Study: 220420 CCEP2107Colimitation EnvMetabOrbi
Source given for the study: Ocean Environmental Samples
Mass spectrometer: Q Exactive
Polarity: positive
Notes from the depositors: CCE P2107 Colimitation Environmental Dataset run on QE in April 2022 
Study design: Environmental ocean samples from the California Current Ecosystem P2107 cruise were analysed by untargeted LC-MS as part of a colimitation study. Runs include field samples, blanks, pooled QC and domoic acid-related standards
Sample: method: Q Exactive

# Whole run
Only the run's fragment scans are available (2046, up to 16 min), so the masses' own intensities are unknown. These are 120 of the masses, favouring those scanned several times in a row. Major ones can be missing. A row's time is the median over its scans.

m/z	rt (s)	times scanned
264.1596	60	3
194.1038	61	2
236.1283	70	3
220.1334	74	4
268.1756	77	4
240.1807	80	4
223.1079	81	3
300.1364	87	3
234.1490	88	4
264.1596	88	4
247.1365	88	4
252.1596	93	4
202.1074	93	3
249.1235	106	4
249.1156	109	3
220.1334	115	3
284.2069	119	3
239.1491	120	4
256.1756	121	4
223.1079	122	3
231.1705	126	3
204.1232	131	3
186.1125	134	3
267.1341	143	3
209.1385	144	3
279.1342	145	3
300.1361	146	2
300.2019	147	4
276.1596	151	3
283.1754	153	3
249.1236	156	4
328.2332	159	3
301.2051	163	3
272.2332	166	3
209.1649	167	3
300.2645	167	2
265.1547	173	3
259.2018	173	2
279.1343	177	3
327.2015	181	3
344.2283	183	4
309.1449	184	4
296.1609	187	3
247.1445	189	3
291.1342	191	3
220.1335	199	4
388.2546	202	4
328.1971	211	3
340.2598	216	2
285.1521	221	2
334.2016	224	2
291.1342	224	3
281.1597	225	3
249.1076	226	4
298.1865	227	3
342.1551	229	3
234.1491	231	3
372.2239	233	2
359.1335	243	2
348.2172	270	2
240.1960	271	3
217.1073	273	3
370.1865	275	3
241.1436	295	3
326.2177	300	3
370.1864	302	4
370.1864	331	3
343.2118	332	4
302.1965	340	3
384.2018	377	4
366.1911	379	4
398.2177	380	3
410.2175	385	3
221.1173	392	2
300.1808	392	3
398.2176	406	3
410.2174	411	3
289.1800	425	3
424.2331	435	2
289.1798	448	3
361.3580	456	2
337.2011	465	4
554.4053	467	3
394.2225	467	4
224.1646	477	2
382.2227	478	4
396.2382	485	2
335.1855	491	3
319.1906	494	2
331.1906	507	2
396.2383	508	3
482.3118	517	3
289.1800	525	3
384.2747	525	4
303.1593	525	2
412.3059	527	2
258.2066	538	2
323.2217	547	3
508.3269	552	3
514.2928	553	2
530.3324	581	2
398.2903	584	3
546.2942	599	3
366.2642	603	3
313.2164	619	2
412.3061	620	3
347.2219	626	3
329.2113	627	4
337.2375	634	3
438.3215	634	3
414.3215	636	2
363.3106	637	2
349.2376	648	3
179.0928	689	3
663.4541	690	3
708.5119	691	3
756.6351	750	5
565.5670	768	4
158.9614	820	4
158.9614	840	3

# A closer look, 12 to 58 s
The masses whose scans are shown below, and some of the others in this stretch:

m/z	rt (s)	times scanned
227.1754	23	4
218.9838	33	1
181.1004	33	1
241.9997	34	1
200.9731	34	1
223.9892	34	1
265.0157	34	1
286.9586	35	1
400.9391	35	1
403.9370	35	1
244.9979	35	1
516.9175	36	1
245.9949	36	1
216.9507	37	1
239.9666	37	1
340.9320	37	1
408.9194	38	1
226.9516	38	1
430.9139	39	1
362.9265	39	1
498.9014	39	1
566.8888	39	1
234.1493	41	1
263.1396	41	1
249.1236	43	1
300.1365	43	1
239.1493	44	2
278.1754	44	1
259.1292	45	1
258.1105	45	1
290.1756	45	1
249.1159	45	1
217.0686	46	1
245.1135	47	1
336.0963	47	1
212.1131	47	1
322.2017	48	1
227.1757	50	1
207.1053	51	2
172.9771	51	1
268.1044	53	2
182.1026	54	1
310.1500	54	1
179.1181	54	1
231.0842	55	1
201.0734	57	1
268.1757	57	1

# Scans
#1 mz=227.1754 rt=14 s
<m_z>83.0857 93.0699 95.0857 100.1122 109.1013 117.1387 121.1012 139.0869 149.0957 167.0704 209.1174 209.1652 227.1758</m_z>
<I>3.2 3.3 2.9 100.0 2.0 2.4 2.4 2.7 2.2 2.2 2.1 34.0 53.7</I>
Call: The ion is C12H23N2O2+.
Peak formulas, by exact mass: 100.1122 C6H14N+; 209.1652 C12H21N2O+ (loss of H2O); 227.1758 precursor

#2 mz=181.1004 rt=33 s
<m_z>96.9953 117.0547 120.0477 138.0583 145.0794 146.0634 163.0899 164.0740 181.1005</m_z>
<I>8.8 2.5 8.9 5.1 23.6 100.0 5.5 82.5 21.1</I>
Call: Ion C6H17N2O2S+, likely [M+H]+ of C6H16N2O2S; structure open.
Peak formulas, by exact mass: 120.0477 C4H10NOS+ (loss of C2H7NO); 138.0583 C4H12NO2S+ (loss of C2H5N); 145.0794 C6H13N2S+ (loss of 2 H2O); 146.0634 C6H12NOS+ (loss of H2O + NH3); 163.0899 C6H15N2OS+ (loss of H2O); 164.0740 C6H14NO2S+ (loss of NH3); 181.1005 precursor

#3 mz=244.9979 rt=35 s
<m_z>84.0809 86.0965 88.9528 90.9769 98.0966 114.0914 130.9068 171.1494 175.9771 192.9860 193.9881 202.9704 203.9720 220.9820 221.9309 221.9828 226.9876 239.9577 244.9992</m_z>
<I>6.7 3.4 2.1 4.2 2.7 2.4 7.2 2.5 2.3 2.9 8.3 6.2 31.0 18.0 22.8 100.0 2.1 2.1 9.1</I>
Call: Likely inorganic or metal-containing ion.

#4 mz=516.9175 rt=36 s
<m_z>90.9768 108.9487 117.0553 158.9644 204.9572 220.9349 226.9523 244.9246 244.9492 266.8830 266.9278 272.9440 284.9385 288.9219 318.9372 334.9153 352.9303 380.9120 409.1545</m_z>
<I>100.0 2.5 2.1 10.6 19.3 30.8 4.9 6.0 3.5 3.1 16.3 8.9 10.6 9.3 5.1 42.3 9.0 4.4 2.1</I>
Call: Likely inorganic or metal-containing ion.

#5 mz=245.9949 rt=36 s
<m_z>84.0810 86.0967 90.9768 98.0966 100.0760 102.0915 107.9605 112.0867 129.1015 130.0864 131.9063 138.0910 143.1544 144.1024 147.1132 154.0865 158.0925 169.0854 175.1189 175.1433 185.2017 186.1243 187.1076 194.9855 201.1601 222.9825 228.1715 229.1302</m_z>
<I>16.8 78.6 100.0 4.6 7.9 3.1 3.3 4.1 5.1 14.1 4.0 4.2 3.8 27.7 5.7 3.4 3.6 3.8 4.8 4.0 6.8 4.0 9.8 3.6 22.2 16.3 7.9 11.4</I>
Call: No annotation.

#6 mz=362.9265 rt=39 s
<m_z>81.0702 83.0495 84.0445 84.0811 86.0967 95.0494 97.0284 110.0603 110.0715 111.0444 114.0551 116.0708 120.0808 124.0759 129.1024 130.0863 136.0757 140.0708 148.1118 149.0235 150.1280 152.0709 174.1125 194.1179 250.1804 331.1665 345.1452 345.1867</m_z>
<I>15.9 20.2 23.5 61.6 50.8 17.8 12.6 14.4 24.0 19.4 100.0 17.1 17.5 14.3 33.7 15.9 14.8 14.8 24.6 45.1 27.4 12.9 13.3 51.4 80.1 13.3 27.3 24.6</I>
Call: Likely salt cluster ion. This scan alone may not settle the call.

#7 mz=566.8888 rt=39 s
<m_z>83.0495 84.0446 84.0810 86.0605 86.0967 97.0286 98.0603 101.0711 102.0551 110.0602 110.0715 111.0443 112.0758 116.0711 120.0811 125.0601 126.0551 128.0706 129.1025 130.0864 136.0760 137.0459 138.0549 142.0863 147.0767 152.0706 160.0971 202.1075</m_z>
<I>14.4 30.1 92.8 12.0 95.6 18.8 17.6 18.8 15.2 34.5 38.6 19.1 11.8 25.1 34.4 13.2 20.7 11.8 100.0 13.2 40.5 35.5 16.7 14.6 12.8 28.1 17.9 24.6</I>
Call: Likely salt cluster ion. This scan alone may not settle the call.

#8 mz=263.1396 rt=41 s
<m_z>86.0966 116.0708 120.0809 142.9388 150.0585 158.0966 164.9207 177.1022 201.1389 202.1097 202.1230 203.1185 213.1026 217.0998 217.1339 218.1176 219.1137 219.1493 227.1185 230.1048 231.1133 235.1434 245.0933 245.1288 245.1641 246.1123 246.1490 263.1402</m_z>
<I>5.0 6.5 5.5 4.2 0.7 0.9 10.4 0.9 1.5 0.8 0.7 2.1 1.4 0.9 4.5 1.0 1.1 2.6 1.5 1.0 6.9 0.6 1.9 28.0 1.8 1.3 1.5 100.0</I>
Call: The ion is C14H19N2O3+.
Peak formulas, by exact mass: 86.0966 C5H12N+; 116.0708 C5H10NO2+; 120.0809 C8H10N+; 201.1389 C13H17N2+ (loss of CH2O3); 203.1185 C12H15N2O+ (loss of C2H4O2); 213.1026 C13H13N2O+; 217.1339 C13H17N2O+ (loss of CH2O2); 219.1493 C13H19N2O+ (loss of CO2); 227.1185 C14H15N2O+ (loss of 2 H2O); 231.1133 C13H15N2O2+ (loss of CH4O); 245.1288 C14H17N2O2+ (loss of H2O); 246.1123 C14H16NO3+ (loss of NH3); 263.1402 precursor

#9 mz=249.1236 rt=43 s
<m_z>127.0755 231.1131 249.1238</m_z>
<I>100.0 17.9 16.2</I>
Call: The ion is C13H17N2O3+.
Peak formulas, by exact mass: 127.0755 C7H11O2+; 231.1131 C13H15N2O2+ (loss of H2O); 249.1238 precursor

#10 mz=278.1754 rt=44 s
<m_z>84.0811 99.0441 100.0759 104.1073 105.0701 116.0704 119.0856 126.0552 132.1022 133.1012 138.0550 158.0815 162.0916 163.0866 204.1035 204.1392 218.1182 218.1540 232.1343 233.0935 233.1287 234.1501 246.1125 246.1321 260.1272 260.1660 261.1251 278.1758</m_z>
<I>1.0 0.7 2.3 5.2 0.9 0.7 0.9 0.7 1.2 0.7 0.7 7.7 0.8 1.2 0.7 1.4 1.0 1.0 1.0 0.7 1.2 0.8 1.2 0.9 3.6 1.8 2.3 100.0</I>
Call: The ion is C16H24NO3+.
Peak formulas, by exact mass: 84.0811 C5H10N+; 99.0441 C5H7O2+; 100.0759 C5H10NO+; 104.1073 C5H14NO+; 105.0701 C8H9+; 116.0704 C5H10NO2+; 119.0856 C9H11+; 126.0552 C6H8NO2+; 132.1022 C6H14NO2+; 138.0550 C7H8NO2+; 158.0815 C7H12NO3+; 162.0916 C10H12NO+; 204.1392 C13H18NO+ (loss of C3H6O2); 218.1182 C13H16NO2+ (loss of C3H8O); 218.1540 C14H20NO+ (loss of C2H4O2); 232.1343 C14H18NO2+ (loss of C2H6O); 234.1501 C14H20NO2+ (loss of C2H4O); 278.1758 precursor
Ranked candidates for C16H23NO3 [M+H]+: CC1=CC2CC(=O)C3(O)CCCN4CCC(O)C2C43C1, p=0.04; Grandisine C, CC1CC(O)CC2=C1C(=O)C1C(CCN3CCCC13)O2, p=0.04; CC1CC2CC(=O)C3(O)CC4CN5CCCC23C5(C1)O4, p=0.03; CCCCC12C3CC4C5C(C)C(=O)OC5(O3)C1CCN42, p=0.03; none of these, p=0.86

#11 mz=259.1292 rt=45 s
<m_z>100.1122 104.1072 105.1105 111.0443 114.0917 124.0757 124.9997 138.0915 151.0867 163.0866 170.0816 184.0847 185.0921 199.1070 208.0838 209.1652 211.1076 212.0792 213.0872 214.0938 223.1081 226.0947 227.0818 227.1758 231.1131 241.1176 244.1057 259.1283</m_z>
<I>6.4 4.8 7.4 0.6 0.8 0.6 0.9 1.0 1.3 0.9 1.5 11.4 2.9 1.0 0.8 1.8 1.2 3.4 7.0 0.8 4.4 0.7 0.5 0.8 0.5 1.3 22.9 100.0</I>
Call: Ion C11H19N2O5+, likely [M+H]+ of C11H18N2O5; structure open.
Peak formulas, by exact mass: 100.1122 C6H14N+; 104.1072 C5H14NO+; 138.0915 C8H12NO+; 151.0867 C8H11N2O+; 163.0866 C9H11N2O+; 170.0816 C8H12NO3+ (loss of C3H7NO2); 184.0847 C8H12N2O3+•; 185.0921 C8H13N2O3+ (loss of C3H6O2); 199.1070 C9H15N2O3+ (loss of C2H4O2); 211.1076 C10H15N2O3+ (loss of CH4O2); 212.0792 C9H12N2O4+•; 213.0872 C9H13N2O4+ (loss of C2H6O); 223.1081 C11H15N2O3+ (loss of 2 H2O); 241.1176 C11H17N2O4+ (loss of H2O); 244.1057 C10H16N2O5+•; 259.1283 precursor
Ranked candidates for C11H18N2O5 [M+H]+: COC1=C(NC=C(O)CO)CC(O)(CO)CC1=N (in silico), p=0.07; aplysiapalythine C, CN=C1CC(O)(CO)CC(NCC(=O)O)=C1OC, p=0.04; none of these, p=0.89

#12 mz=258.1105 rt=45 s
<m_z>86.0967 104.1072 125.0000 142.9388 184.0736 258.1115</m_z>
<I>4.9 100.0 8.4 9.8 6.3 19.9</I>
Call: The ion is C8H21NO6P+.
Peak formulas, by exact mass: 86.0967 C5H12N+; 104.1072 C5H14NO+; 125.0000 C2H6O4P+; 184.0736 C5H15NO4P+ (loss of C3H6O2); 258.1115 precursor

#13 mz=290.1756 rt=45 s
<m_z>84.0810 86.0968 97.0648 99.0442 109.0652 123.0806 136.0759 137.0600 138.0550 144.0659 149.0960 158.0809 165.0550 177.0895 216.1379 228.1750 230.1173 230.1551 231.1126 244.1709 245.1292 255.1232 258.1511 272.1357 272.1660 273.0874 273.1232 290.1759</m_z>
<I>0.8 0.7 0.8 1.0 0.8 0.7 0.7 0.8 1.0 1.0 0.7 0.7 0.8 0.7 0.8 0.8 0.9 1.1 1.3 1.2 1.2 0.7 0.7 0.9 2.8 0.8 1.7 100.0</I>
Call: Best ion formula, uncertain: C17H24NO3+.
Peak formulas, by exact mass: 84.0810 C5H10N+; 86.0968 C5H12N+; 97.0648 C6H9O+; 99.0442 C5H7O2+; 109.0652 C7H9O+; 123.0806 C8H11O+; 136.0759 C8H10NO+; 137.0600 C8H9O2+; 138.0550 C7H8NO2+; 144.0659 C6H10NO3+; 149.0960 C10H13O+; 158.0809 C7H12NO3+; 165.0550 C9H9O3+; 216.1379 C14H18NO+ (loss of C3H6O2); 228.1750 C16H22N+ (loss of CH2O3); 230.1173 C14H16NO2+ (loss of C3H8O); 230.1551 C15H20NO+ (loss of C2H4O2); 290.1759 precursor

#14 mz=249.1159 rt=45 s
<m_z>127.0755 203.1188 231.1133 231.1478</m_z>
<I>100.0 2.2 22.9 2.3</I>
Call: Small ions: 127.0755 C7H11O2+. Ranked ion formulas (unconfirmed): C11H21O4S+, score 0.14.

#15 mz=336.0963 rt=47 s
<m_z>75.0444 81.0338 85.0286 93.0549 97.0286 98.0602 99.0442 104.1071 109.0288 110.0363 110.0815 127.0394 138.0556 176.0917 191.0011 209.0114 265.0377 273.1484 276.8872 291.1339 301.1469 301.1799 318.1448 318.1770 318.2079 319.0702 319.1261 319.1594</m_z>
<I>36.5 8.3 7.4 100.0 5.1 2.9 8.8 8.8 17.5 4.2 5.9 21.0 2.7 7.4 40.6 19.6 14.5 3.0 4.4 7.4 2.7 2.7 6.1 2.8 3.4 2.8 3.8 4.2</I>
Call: [M+NH4]+ of C9H18O10S; a weak lead is O=S(=O)(O)CC1OC(OCC(O)CO)C(O)C(O)C1O or something close to it. Class: Glycerolipids.
Peak formulas, by exact mass: 75.0444 C3H7O2+; 81.0338 C5H5O+; 85.0286 C4H5O2+; 93.0549 C3H9O3+; 97.0286 C5H5O2+; 99.0442 C5H7O2+; 109.0288 C6H5O2+; 127.0394 C6H7O3+; 176.0917 C7H14NO4+; 191.0011 C6H7O5S+; 209.0114 C6H9O6S+; 265.0377 C9H13O7S+

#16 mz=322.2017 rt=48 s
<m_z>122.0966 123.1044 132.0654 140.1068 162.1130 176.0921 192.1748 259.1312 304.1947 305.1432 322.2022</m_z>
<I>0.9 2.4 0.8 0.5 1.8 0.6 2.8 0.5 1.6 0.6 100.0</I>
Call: Best ion formula, uncertain: C18H28NO4+.
Peak formulas, by exact mass: 122.0966 C8H12N+; 132.0654 C5H10NO3+; 140.1068 C8H14NO+; 162.1130 C7H16NO3+; 176.0921 C7H14NO4+; 192.1748 C13H22N+; 322.2022 precursor

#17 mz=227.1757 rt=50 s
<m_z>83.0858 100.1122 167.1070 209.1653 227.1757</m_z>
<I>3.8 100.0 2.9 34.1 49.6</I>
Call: The ion is C12H23N2O2+.
Peak formulas, by exact mass: 100.1122 C6H14N+; 209.1653 C12H21N2O+ (loss of H2O); 227.1757 precursor

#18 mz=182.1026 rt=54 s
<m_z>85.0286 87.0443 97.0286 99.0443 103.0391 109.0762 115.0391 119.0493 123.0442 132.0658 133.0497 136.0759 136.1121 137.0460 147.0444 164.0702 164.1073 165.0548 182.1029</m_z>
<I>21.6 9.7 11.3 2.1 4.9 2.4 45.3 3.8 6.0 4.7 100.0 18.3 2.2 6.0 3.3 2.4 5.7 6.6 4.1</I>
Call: Ion C6H16NO5+, likely [M+NH4]+ of C6H12O5; structure open.
Peak formulas, by exact mass: 85.0286 C4H5O2+; 87.0443 C4H7O2+; 97.0286 C5H5O2+; 103.0391 C4H7O3+; 115.0391 C5H7O3+; 133.0497 C5H9O4+; 182.1029 precursor
Ranked candidates for C6H12O5 [M+NH4]+: Methyl alpha-arabinofuranoside, COC1OC(CO)C(O)C1O, p=0.23; COC1OCC(O)C(O)C1O, p=0.21; 2-(hydroxymethyl)-2-methoxyoxolane-3,4-diol, COC1(CO)OCC(O)C1O, p=0.03; 4-(hydroxymethyl)-2-methoxyoxolane-3,4-diol, COC1OCC(O)(CO)C1O (in silico), p=0.03; none of these, p=0.50

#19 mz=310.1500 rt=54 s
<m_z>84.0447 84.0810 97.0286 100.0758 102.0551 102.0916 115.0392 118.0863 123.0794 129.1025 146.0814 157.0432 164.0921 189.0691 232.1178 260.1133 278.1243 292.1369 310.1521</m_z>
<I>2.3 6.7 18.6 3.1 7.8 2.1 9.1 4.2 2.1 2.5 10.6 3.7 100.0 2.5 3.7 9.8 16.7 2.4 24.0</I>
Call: The ion is C12H24NO8+.
Peak formulas, by exact mass: 84.0810 C5H10N+; 97.0286 C5H5O2+; 102.0551 C4H8NO2+; 115.0392 C5H7O3+; 118.0863 C5H12NO2+; 146.0814 C6H12NO3+; 164.0921 C6H14NO4+; 260.1133 C11H18NO6+; 278.1243 C11H20NO7+ (loss of CH4O); 310.1521 precursor

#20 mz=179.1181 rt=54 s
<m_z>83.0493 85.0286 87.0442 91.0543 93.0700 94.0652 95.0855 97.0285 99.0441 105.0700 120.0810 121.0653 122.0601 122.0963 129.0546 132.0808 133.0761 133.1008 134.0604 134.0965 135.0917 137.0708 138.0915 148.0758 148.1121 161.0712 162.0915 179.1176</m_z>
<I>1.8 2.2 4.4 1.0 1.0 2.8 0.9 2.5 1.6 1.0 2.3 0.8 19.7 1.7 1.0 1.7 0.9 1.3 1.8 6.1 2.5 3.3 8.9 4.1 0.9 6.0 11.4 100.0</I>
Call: The ion is C10H15N2O+.
Peak formulas, by exact mass: 83.0493 C5H7O+ (loss of C5H8N2); 91.0543 C7H7+ (loss of C3H8N2O); 93.0700 C7H9+ (loss of C3H6N2O); 94.0652 C6H8N+ (loss of C4H7NO); 95.0855 C7H11+ (loss of C3H4N2O); 105.0700 C8H9+ (loss of C2H6N2O); 120.0810 C8H10N+ (loss of C2H5NO); 121.0653 C8H9O+ (loss of C2H6N2); 122.0601 C7H8NO+ (loss of C3H7N); 122.0963 C8H12N+ (loss of C2H3NO); 132.0808 C9H10N+ (loss of CH5NO); 133.0761 C8H9N2+ (loss of C2H6O); 134.0604 C8H8NO+ (loss of C2H7N); 134.0965 C9H12N+ (loss of CH3NO); 135.0917 C8H11N2+ (loss of C2H4O); 137.0708 C7H9N2O+ (loss of C3H6); 138.0915 C8H12NO+ (loss of C2H3N); 148.0758 C9H10NO+ (loss of CH5N); 162.0915 C10H12NO+ (loss of NH3); 179.1176 precursor

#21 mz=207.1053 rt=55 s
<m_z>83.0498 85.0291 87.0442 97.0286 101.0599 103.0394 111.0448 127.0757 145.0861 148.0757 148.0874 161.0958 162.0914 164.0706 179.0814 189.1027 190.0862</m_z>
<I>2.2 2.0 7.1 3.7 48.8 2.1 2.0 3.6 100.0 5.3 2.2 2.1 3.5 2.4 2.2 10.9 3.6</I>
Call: Ranked ion formulas (unconfirmed): C9H19O3S+, score 0.71. Top candidate: [M+H]+ of C9H18O3S. Assuming C9H19O3S+: assigned product ions: 101.0599 C5H9O2+, 87.0442 C4H7O2+.

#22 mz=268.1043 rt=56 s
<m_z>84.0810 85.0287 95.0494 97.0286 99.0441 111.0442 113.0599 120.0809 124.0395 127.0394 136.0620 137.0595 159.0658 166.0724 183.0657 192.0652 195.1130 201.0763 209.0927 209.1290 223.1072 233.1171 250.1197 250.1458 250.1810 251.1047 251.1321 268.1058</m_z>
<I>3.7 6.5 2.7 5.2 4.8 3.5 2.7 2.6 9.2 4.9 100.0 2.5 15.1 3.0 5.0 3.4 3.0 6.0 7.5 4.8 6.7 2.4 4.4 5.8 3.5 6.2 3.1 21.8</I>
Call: Best ion formula, uncertain: C10H14N5O4+.
Peak formulas, by exact mass: 85.0287 C4H5O2+; 97.0286 C5H5O2+; 99.0441 C5H7O2+; 124.0395 C6H6NO2+; 127.0394 C6H7O3+; 136.0620 C5H6N5+; 268.1058 precursor
Ranked candidates for C10H13N5O4 [M+H]+: Adenosine, Nc1ncnc2c1ncn2C1OC(CO)C(O)C1O, p=0.24; 2-(hydroxymethyl)-5-(2-imino-1H-purin-9-yl)oxolane-3,4-diol, N=c1nc2c(c[nH]1)ncn2C1OC(CO)C(O)C1O, p=0.13; 2-(6-aminopurin-9-yl)oxane-3,4,5-triol, Nc1ncnc2c1ncn2C1OCC(O)C(O)C1O, p=0.04; none of these, p=0.59

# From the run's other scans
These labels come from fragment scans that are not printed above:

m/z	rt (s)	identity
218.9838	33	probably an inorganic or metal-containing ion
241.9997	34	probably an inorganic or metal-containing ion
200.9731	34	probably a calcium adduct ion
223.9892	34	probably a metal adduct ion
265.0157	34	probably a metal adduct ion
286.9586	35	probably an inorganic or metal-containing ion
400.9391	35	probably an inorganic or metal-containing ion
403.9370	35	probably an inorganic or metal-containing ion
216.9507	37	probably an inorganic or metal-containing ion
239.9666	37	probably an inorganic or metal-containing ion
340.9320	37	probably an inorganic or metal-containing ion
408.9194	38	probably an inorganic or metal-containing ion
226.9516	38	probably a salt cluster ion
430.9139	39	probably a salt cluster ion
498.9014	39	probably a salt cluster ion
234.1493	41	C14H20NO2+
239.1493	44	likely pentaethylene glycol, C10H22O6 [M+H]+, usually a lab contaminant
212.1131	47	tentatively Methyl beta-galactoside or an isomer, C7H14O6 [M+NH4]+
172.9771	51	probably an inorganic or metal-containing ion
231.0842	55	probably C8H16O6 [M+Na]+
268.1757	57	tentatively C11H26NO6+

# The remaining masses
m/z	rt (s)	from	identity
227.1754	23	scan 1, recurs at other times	C12H23N2O2+ (perhaps background, or a peak's tail)
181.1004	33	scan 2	probably C6H16N2O2S [M+H]+
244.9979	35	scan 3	probably an inorganic or metal-containing ion
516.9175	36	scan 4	probably an inorganic or metal-containing ion
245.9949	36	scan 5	no label
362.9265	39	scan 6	probably a salt cluster ion
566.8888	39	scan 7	probably a salt cluster ion
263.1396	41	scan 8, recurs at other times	C14H19N2O3+ (perhaps background, or a peak's tail)
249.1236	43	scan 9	C13H17N2O3+
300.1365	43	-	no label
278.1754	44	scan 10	C16H24NO3+
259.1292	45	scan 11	probably C11H18N2O5 [M+H]+
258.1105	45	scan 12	C8H21NO6P+
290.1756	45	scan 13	tentatively C17H24NO3+
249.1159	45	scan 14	no label
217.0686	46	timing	probably [M+Na]+ of the molecule that gives 212.1131 (tentatively Methyl beta-galactoside or an isomer)
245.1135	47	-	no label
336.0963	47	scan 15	tentatively O=S(=O)(O)CC1OC(OCC(O)CO)C(O)C(O)C1O or an isomer, C9H18O10S [M+NH4]+
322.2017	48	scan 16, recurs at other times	tentatively C18H28NO4+ (perhaps background, or a peak's tail)
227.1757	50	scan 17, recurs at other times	C12H23N2O2+ (perhaps background, or a peak's tail)
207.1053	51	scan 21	no label
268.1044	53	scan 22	tentatively C10H14N5O4+
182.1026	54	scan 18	probably C6H12O5 [M+NH4]+
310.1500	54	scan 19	C12H24NO8+
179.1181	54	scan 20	C10H15N2O+
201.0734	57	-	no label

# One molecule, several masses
- At 47 s, 2 masses probably come from one molecule, tentatively Methyl beta-galactoside or an isomer (C7H14O6): 212.1131 [M+NH4]+ and 217.0686 [M+Na]+.